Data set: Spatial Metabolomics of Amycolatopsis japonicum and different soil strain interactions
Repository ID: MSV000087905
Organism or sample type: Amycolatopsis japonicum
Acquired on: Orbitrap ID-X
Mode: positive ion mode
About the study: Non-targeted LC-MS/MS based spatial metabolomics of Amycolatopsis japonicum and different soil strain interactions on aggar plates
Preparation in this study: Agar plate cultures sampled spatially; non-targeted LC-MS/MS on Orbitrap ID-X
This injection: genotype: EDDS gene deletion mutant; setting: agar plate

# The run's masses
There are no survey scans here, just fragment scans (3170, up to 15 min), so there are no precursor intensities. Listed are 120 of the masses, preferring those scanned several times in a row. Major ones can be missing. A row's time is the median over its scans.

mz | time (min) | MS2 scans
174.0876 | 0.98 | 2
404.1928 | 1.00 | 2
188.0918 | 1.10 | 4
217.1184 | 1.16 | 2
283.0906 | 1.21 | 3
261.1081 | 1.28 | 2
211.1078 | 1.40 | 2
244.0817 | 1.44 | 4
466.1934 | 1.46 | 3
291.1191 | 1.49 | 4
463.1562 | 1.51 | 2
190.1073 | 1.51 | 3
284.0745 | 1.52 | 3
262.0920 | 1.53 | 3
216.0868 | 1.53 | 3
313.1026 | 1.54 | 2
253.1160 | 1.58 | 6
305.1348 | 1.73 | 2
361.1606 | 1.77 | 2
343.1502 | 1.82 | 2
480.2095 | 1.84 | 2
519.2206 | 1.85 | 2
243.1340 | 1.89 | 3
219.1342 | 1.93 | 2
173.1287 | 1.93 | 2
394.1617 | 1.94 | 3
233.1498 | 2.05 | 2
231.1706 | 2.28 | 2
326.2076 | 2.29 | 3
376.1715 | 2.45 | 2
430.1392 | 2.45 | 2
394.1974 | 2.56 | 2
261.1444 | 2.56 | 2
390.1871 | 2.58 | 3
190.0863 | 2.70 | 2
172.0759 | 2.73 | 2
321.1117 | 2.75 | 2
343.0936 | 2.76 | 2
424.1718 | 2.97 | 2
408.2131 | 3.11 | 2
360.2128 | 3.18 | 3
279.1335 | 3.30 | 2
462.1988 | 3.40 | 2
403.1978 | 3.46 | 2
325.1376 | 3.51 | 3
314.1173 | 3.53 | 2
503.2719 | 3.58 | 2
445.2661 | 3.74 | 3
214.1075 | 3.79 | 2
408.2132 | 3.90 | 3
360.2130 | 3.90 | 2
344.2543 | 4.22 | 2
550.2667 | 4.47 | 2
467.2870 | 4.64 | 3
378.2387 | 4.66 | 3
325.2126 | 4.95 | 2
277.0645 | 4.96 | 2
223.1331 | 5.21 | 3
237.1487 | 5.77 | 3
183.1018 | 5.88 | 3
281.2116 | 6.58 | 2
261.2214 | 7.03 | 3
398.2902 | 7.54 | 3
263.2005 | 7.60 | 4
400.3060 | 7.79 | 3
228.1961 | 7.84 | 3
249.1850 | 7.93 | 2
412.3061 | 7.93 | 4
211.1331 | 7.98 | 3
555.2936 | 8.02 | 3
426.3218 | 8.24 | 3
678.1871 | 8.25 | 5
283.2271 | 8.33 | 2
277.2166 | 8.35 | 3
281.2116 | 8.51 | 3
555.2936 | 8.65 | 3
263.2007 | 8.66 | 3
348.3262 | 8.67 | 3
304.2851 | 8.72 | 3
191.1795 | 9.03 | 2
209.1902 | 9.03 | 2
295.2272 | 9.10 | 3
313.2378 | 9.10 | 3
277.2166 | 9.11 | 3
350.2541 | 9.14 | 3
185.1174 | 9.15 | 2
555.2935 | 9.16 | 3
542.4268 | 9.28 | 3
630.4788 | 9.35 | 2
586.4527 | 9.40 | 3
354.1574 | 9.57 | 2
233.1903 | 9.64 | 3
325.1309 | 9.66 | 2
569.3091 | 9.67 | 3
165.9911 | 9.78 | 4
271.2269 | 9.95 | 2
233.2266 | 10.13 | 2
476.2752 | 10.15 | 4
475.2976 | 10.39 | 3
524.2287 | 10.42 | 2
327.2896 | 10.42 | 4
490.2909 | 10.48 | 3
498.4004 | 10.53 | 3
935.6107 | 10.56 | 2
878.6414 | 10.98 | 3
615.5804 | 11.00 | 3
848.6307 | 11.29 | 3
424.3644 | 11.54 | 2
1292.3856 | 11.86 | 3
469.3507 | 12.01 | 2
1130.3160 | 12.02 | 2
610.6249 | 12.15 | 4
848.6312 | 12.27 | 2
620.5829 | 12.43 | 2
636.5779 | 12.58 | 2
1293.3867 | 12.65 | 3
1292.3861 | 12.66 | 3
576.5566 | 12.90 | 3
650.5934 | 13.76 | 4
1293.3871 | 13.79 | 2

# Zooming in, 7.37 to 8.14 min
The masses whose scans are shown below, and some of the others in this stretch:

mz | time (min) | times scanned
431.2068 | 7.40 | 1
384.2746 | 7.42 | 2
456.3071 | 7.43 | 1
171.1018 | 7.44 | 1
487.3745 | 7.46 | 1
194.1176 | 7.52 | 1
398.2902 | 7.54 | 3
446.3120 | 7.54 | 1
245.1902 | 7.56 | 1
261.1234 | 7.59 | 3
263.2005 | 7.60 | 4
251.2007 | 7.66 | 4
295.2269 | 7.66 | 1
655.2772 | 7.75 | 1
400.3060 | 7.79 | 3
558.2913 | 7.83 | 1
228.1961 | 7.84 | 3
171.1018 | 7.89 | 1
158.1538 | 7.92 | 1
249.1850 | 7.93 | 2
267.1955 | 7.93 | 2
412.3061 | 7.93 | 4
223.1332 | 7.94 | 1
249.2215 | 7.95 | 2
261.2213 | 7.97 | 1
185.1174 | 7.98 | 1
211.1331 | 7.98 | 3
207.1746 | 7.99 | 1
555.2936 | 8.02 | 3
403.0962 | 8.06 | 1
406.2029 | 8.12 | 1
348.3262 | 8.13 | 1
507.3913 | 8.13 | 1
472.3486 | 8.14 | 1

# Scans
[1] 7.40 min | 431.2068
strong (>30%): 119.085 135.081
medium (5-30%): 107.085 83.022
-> The ion is C24H31O7+.
Peaks:
- 107.085: C8H11+
- 119.085: C9H11+
- 135.081: C9H11O+

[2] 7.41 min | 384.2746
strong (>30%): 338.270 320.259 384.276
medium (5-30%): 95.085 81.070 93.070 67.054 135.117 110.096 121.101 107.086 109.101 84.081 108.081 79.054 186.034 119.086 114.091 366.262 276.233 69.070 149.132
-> The ion is C21H38NO5+.
Peaks:
- 67.054: C5H7+
- 69.070: C5H9+
- 79.054: C6H7+
- 81.070: C6H9+
- 84.081: C5H10N+
- 93.070: C7H9+
- 95.085: C7H11+
- 107.086: C8H11+
- 108.081: C7H10N+
- 109.101: C8H13+
- 110.096: C7H12N+
- 114.091: C6H12NO+
- 119.086: C9H11+
- 121.101: C9H13+
- 135.117: C10H15+
- 149.132: C11H17+
- 276.233: C18H30NO+
- 320.259: C20H34NO2+
- 384.276: C21H38NO5+ precursor

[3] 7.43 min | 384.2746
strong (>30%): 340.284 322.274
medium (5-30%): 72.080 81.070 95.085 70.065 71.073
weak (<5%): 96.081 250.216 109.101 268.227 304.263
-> The ion is C21H38NO5+.
Peaks:
- 70.065: C4H8N+
- 72.080: C4H10N+
- 81.070: C6H9+
- 95.085: C7H11+
- 96.081: C6H10N+
- 109.101: C8H13+
- 250.216: C16H28NO+
- 322.274: C20H36NO2+
- 340.284: C20H38NO3+

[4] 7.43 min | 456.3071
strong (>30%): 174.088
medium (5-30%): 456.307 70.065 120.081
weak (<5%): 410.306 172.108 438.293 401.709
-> Formula candidates: C23H42N3O6+, score 0.90. Top candidate: [M+H]+ of C23H41N3O6. Under C23H42N3O6+: fragments: 174.088 C6H12N3O3+, 172.108 C7H14N3O2+, 120.081 C8H10N+, 70.065 C4H8N+.

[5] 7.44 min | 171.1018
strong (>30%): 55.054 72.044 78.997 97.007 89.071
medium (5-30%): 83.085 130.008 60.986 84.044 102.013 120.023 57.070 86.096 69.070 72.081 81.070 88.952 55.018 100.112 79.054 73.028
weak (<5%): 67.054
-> Low-mass fragments fit 83.085 C6H11+, 81.070 C6H9+, 79.054 C6H7+, 73.028 C3H5O2+, 69.070 C5H9+, 57.070 C4H9+, 55.054 C4H7+, 55.018 C3H3O+.

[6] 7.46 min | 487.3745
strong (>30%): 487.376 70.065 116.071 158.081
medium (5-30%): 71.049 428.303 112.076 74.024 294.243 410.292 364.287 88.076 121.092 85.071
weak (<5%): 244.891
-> Formula candidates: C26H51N2O6+, score 0.71. Under C26H51N2O6+: peaks explained: 294.243 C18H32NO2+, 158.081 C7H12NO3+, 116.071 C5H10NO2+, 112.076 C6H10NO+, 88.076 C4H10NO+, 74.024 C2H4NO2+, 71.049 C4H7O+, 70.065 C4H8N+.

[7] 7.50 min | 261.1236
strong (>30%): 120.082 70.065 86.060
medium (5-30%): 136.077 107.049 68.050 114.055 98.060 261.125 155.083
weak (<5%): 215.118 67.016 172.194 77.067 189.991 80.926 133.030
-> C14H17N2O3+; most likely C14H16N2O3 as [M+H]+. No structure assigned.
Peaks:
- 68.050: C4H6N+
- 70.065: C4H8N+
- 86.060: C4H8NO+
- 98.060: C5H8NO+
- 107.049: C7H7O+
- 114.055: C5H8NO2+
- 120.082: C8H10N+
- 215.118: C13H15N2O+
- 261.125: C14H17N2O3+ precursor

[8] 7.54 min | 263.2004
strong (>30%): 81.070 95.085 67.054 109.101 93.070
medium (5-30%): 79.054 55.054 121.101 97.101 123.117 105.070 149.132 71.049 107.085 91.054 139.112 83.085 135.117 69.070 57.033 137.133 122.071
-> The ion is C17H27O2+.
Peaks:
- 55.054: C4H7+
- 57.033: C3H5O+
- 67.054: C5H7+
- 69.070: C5H9+
- 71.049: C4H7O+
- 79.054: C6H7+
- 81.070: C6H9+
- 83.085: C6H11+
- 91.054: C7H7+
- 93.070: C7H9+
- 95.085: C7H11+
- 97.101: C7H13+
- 105.070: C8H9+
- 107.085: C8H11+
- 109.101: C8H13+
- 121.101: C9H13+
- 123.117: C9H15+
- 135.117: C10H15+
- 137.133: C10H17+
- 139.112: C9H15O+
- 149.132: C11H17+

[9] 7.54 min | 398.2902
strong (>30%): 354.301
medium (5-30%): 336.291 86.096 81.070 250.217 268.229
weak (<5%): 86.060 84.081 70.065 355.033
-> The ion is C22H40NO5+.
Peaks:
- 81.070: C6H9+
- 84.081: C5H10N+
- 86.060: C4H8NO+
- 86.096: C5H12N+
- 250.217: C16H28NO+
- 336.291: C21H38NO2+
- 354.301: C21H40NO3+

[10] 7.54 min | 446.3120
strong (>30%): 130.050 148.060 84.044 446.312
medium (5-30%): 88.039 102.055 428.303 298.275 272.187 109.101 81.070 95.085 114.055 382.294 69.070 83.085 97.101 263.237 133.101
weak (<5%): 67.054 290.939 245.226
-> C23H44NO7+; most likely C23H43NO7 as [M+H]+. No structure assigned.
Peaks:
- 67.054: C5H7+
- 69.070: C5H9+
- 81.070: C6H9+
- 83.085: C6H11+
- 84.044: C4H6NO+
- 88.039: C3H6NO2+
- 95.085: C7H11+
- 97.101: C7H13+
- 102.055: C4H8NO2+
- 109.101: C8H13+
- 114.055: C5H8NO2+
- 130.050: C5H8NO3+
- 133.101: C10H13+
- 148.060: C5H10NO4+
- 263.237: C18H31O+
- 298.275: C18H36NO2+
- 382.294: C22H40NO4+
- 446.312: C23H44NO7+ precursor
Candidates for C23H43NO7 [M+H]+, with the chance of each:
- 6% CCCCCCCCC(O)C(O)CCCCCCCC(=O)NC(CCC(=O)O)C(=O)O (in silico)
- 5% O=C(O)CCC(NC(=O)CC(O)CCCCCCCCCCCCCCCO)C(=O)O (in silico)
- 5% CCCCCC(OC(=O)CCC(N)C(=O)O)C(O)CCCCCCCCCCC(=O)O
- 84% other

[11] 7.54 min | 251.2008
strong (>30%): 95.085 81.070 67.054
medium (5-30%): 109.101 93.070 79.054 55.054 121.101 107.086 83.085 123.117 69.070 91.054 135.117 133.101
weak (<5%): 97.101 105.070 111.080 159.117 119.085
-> The ion is C16H27O2+. Likely class: Fatty Acyls.
Peaks:
- 55.054: C4H7+
- 67.054: C5H7+
- 69.070: C5H9+
- 79.054: C6H7+
- 81.070: C6H9+
- 83.085: C6H11+
- 91.054: C7H7+
- 93.070: C7H9+
- 95.085: C7H11+
- 97.101: C7H13+
- 105.070: C8H9+
- 107.086: C8H11+
- 109.101: C8H13+
- 121.101: C9H13+
- 123.117: C9H15+
- 133.101: C10H13+
- 135.117: C10H15+

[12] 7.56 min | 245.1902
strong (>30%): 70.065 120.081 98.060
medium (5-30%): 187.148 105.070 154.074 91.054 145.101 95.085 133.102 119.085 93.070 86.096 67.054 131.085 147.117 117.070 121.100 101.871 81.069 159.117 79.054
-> Low-mass fragments fit 159.117 C12H15+, 147.117 C11H15+, 145.101 C11H13+, 131.085 C10H11+, 119.085 C9H11+, 117.070 C9H9+, 105.070 C8H9+, 95.085 C7H11+, 93.070 C7H9+, 91.054 C7H7+, 81.069 C6H9+, 79.054 C6H7+, 67.054 C5H7+.

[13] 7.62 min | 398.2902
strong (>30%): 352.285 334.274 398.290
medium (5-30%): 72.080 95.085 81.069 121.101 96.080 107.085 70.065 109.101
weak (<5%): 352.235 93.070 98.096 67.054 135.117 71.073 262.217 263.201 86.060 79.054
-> C22H40NO5+; most likely C22H39NO5 as [M+H]+. No structure assigned.
Peaks:
- 67.054: C5H7+
- 70.065: C4H8N+
- 72.080: C4H10N+
- 81.069: C6H9+
- 93.070: C7H9+
- 95.085: C7H11+
- 96.080: C6H10N+
- 98.096: C6H12N+
- 107.085: C8H11+
- 109.101: C8H13+
- 121.101: C9H13+
- 334.274: C21H36NO2+
- 352.285: C21H38NO3+
- 398.290: C22H40NO5+ precursor

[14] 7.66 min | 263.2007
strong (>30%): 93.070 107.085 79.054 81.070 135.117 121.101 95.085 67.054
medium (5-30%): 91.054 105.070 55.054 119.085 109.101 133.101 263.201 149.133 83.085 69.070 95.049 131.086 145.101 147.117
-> Level 3: related to FA 18:4, with -CH2 (-14.0157 Da). 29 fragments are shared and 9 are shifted. Ion C17H27O2+, neutral C17H26O2. Reads as one CH2 fewer (demethylated form or lower homolog).
Peaks:
- 55.054: C4H7+
- 67.054: C5H7+
- 69.070: C5H9+
- 79.054: C6H7+
- 81.070: C6H9+
- 83.085: C6H11+
- 91.054: C7H7+
- 93.070: C7H9+
- 95.049: C6H7O+
- 95.085: C7H11+
- 105.070: C8H9+
- 107.085: C8H11+
- 109.101: C8H13+
- 119.085: C9H11+
- 121.101: C9H13+
- 131.086: C10H11+
- 133.101: C10H13+
- 135.117: C10H15+
- 145.101: C11H13+
- 147.117: C11H15+
- 149.133: C11H17+
- 263.201: C17H27O2+ precursor

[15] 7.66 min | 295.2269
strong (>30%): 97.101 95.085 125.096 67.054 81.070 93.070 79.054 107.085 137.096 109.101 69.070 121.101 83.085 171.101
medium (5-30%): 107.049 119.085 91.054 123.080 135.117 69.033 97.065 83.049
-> The ion is C18H31O3+.
Peaks:
- 67.054: C5H7+
- 69.033: C4H5O+
- 69.070: C5H9+
- 79.054: C6H7+
- 81.070: C6H9+
- 83.049: C5H7O+
- 83.085: C6H11+
- 91.054: C7H7+
- 93.070: C7H9+
- 95.085: C7H11+
- 97.065: C6H9O+
- 97.101: C7H13+
- 107.049: C7H7O+
- 107.085: C8H11+
- 109.101: C8H13+
- 119.085: C9H11+
- 121.101: C9H13+
- 123.080: C8H11O+
- 125.096: C8H13O+
- 135.117: C10H15+
- 137.096: C9H13O+
- 171.101: C9H15O3+

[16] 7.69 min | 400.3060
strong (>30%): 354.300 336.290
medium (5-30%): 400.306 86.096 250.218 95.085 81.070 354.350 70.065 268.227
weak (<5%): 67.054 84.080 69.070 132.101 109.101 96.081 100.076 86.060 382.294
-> C22H42NO5+; most likely C22H41NO5 as [M+H]+. No structure assigned.
Peaks:
- 67.054: C5H7+
- 69.070: C5H9+
- 70.065: C4H8N+
- 81.070: C6H9+
- 84.080: C5H10N+
- 86.096: C5H12N+
- 95.085: C7H11+
- 96.081: C6H10N+
- 109.101: C8H13+
- 132.101: C6H14NO2+
- 268.227: C16H30NO2+
- 336.290: C21H38NO2+
- 354.300: C21H40NO3+
- 400.306: C22H42NO5+ precursor
Candidates for C22H41NO5 [M+H]+, with the chance of each:
- 17% CCC(C)C(NC(=O)CCCCCCCCCCCCCCC(=O)O)C(=O)O (in silico)
- 83% other

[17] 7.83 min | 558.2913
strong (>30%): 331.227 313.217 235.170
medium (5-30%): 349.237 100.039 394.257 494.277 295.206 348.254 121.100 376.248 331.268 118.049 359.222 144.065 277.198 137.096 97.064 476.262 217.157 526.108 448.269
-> Best ion formula, uncertain: C27H44NO11+.
Peaks:
- 97.064: C6H9O+
- 121.100: C9H13+
- 137.096: C9H13O+
- 235.170: C15H23O2+
- 295.206: C21H27O+
- 331.227: C21H31O3+
- 348.254: C21H34NO3+
- 349.237: C21H33O4+
- 359.222: C22H31O4+
- 376.248: C22H34NO4+
- 394.257: C22H36NO5+
- 448.269: C25H38NO6+

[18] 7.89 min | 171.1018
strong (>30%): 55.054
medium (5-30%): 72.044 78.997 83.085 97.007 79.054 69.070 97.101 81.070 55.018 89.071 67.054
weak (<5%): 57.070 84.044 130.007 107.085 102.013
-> The ion is C9H15O3+.
Peaks:
- 55.018: C3H3O+
- 55.054: C4H7+
- 57.070: C4H9+
- 67.054: C5H7+
- 69.070: C5H9+
- 79.054: C6H7+
- 81.070: C6H9+
- 83.085: C6H11+
- 97.101: C7H13+

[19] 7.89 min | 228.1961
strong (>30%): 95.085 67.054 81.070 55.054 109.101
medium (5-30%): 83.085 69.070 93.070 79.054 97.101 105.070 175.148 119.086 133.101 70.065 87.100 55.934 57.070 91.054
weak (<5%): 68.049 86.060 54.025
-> The ion is C13H26NO2+.
Peaks:
- 55.054: C4H7+
- 57.070: C4H9+
- 67.054: C5H7+
- 68.049: C4H6N+
- 69.070: C5H9+
- 70.065: C4H8N+
- 79.054: C6H7+
- 81.070: C6H9+
- 83.085: C6H11+
- 86.060: C4H8NO+
- 91.054: C7H7+
- 93.070: C7H9+
- 95.085: C7H11+
- 97.101: C7H13+
- 105.070: C8H9+
- 109.101: C8H13+
- 119.086: C9H11+
- 133.101: C10H13+
- 175.148: C13H19+

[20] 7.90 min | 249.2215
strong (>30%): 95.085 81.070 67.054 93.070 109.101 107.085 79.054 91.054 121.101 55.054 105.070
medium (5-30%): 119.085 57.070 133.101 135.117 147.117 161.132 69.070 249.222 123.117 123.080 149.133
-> The ion is C17H29O+.
Peaks:
- 55.054: C4H7+
- 57.070: C4H9+
- 67.054: C5H7+
- 69.070: C5H9+
- 79.054: C6H7+
- 81.070: C6H9+
- 91.054: C7H7+
- 93.070: C7H9+
- 95.085: C7H11+
- 105.070: C8H9+
- 107.085: C8H11+
- 109.101: C8H13+
- 119.085: C9H11+
- 121.101: C9H13+
- 123.080: C8H11O+
- 123.117: C9H15+
- 133.101: C10H13+
- 135.117: C10H15+
- 147.117: C11H15+
- 149.133: C11H17+
- 161.132: C12H17+
- 249.222: C17H29O+ precursor

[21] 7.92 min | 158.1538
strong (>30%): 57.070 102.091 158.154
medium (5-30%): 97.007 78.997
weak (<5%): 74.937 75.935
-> C9H20NO+; most likely C9H19NO as [M+H]+. No structure assigned.
Peaks:
- 57.070: C4H9+
- 102.091: C5H12NO+
- 158.154: C9H20NO+ precursor

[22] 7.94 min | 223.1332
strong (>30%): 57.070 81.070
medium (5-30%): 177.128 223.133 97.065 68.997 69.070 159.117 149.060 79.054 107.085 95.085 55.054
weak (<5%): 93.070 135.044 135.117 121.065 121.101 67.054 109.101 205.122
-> C13H19O3+; most likely C13H18O3 as [M+H]+. No structure assigned.
Peaks:
- 55.054: C4H7+
- 57.070: C4H9+
- 68.997: C3HO2+
- 69.070: C5H9+
- 79.054: C6H7+
- 81.070: C6H9+
- 93.070: C7H9+
- 95.085: C7H11+
- 97.065: C6H9O+
- 107.085: C8H11+
- 135.044: C8H7O2+
- 135.117: C10H15+
- 149.060: C9H9O2+
- 159.117: C12H15+
- 177.128: C12H17O+
- 223.133: C13H19O3+ precursor

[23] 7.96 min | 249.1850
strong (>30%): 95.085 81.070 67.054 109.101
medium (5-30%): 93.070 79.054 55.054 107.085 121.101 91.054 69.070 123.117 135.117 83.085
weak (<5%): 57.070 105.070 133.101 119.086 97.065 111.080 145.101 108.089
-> The ion is C16H25O2+.
Peaks:
- 55.054: C4H7+
- 57.070: C4H9+
- 67.054: C5H7+
- 69.070: C5H9+
- 79.054: C6H7+
- 81.070: C6H9+
- 83.085: C6H11+
- 91.054: C7H7+
- 93.070: C7H9+
- 95.085: C7H11+
- 97.065: C6H9O+
- 105.070: C8H9+
- 107.085: C8H11+
- 109.101: C8H13+
- 119.086: C9H11+
- 121.101: C9H13+
- 123.117: C9H15+
- 133.101: C10H13+
- 135.117: C10H15+

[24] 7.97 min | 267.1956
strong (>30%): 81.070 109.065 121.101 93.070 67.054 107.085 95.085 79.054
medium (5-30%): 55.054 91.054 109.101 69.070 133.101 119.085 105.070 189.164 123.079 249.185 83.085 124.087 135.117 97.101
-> The ion is C16H27O3+.
Peaks:
- 55.054: C4H7+
- 67.054: C5H7+
- 69.070: C5H9+
- 79.054: C6H7+
- 81.070: C6H9+
- 83.085: C6H11+
- 91.054: C7H7+
- 93.070: C7H9+
- 95.085: C7H11+
- 97.101: C7H13+
- 105.070: C8H9+
- 107.085: C8H11+
- 109.065: C7H9O+
- 109.101: C8H13+
- 119.085: C9H11+
- 121.101: C9H13+
- 133.101: C10H13+
- 135.117: C10H15+
- 189.164: C14H21+
- 249.185: C16H25O2+

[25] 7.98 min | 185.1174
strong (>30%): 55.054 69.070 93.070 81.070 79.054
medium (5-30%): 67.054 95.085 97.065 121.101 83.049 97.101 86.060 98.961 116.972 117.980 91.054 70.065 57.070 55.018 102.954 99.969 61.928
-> The ion is C10H17O3+.
Peaks:
- 55.018: C3H3O+
- 55.054: C4H7+
- 57.070: C4H9+
- 67.054: C5H7+
- 69.070: C5H9+
- 79.054: C6H7+
- 81.070: C6H9+
- 83.049: C5H7O+
- 91.054: C7H7+
- 93.070: C7H9+
- 95.085: C7H11+
- 97.065: C6H9O+
- 97.101: C7H13+
- 121.101: C9H13+

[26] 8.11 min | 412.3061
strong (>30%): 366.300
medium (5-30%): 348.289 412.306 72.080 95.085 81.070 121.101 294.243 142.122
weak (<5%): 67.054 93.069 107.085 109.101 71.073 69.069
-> C23H42NO5+; most likely C23H41NO5 as [M+H]+. No structure assigned.
Peaks:
- 67.054: C5H7+
- 72.080: C4H10N+
- 81.070: C6H9+
- 93.069: C7H9+
- 95.085: C7H11+
- 107.085: C8H11+
- 121.101: C9H13+
- 142.122: C8H16NO+
- 294.243: C18H32NO2+
- 348.289: C22H38NO2+
- 366.300: C22H40NO3+
- 412.306: C23H42NO5+ precursor

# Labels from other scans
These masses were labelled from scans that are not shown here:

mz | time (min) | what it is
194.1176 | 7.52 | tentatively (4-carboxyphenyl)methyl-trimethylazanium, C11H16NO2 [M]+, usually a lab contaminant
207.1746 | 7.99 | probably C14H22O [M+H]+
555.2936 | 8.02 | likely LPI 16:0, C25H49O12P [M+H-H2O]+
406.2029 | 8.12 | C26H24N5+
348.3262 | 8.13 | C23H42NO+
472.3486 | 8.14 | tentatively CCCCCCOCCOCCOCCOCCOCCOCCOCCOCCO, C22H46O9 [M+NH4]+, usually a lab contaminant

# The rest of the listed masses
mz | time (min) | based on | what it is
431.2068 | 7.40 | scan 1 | C24H31O7+
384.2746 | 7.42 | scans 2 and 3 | C21H38NO5+
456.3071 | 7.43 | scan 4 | unknown
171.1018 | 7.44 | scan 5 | unknown
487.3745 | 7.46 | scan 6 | unknown
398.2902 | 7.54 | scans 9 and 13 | probably C22H39NO5 [M+H]+
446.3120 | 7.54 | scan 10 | probably C23H43NO7 [M+H]+
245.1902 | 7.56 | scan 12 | unknown
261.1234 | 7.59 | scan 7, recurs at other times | probably C14H16N2O3 [M+H]+ (perhaps background, or a peak's tail)
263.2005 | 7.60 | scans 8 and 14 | C17H27O2+
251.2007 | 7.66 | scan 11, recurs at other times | C16H27O2+ (perhaps background, or a peak's tail)
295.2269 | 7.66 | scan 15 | C18H31O3+
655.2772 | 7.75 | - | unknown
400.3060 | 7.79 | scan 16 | probably C22H41NO5 [M+H]+
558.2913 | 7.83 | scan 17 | tentatively C27H44NO11+
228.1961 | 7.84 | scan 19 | C13H26NO2+
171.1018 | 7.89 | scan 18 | C9H15O3+
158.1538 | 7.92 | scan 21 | probably C9H19NO [M+H]+
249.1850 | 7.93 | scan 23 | C16H25O2+
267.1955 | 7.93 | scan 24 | C16H27O3+
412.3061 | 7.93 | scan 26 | probably C23H41NO5 [M+H]+
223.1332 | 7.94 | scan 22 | probably C13H18O3 [M+H]+
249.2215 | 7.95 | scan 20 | C17H29O+
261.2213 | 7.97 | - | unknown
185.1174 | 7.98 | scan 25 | C10H17O3+
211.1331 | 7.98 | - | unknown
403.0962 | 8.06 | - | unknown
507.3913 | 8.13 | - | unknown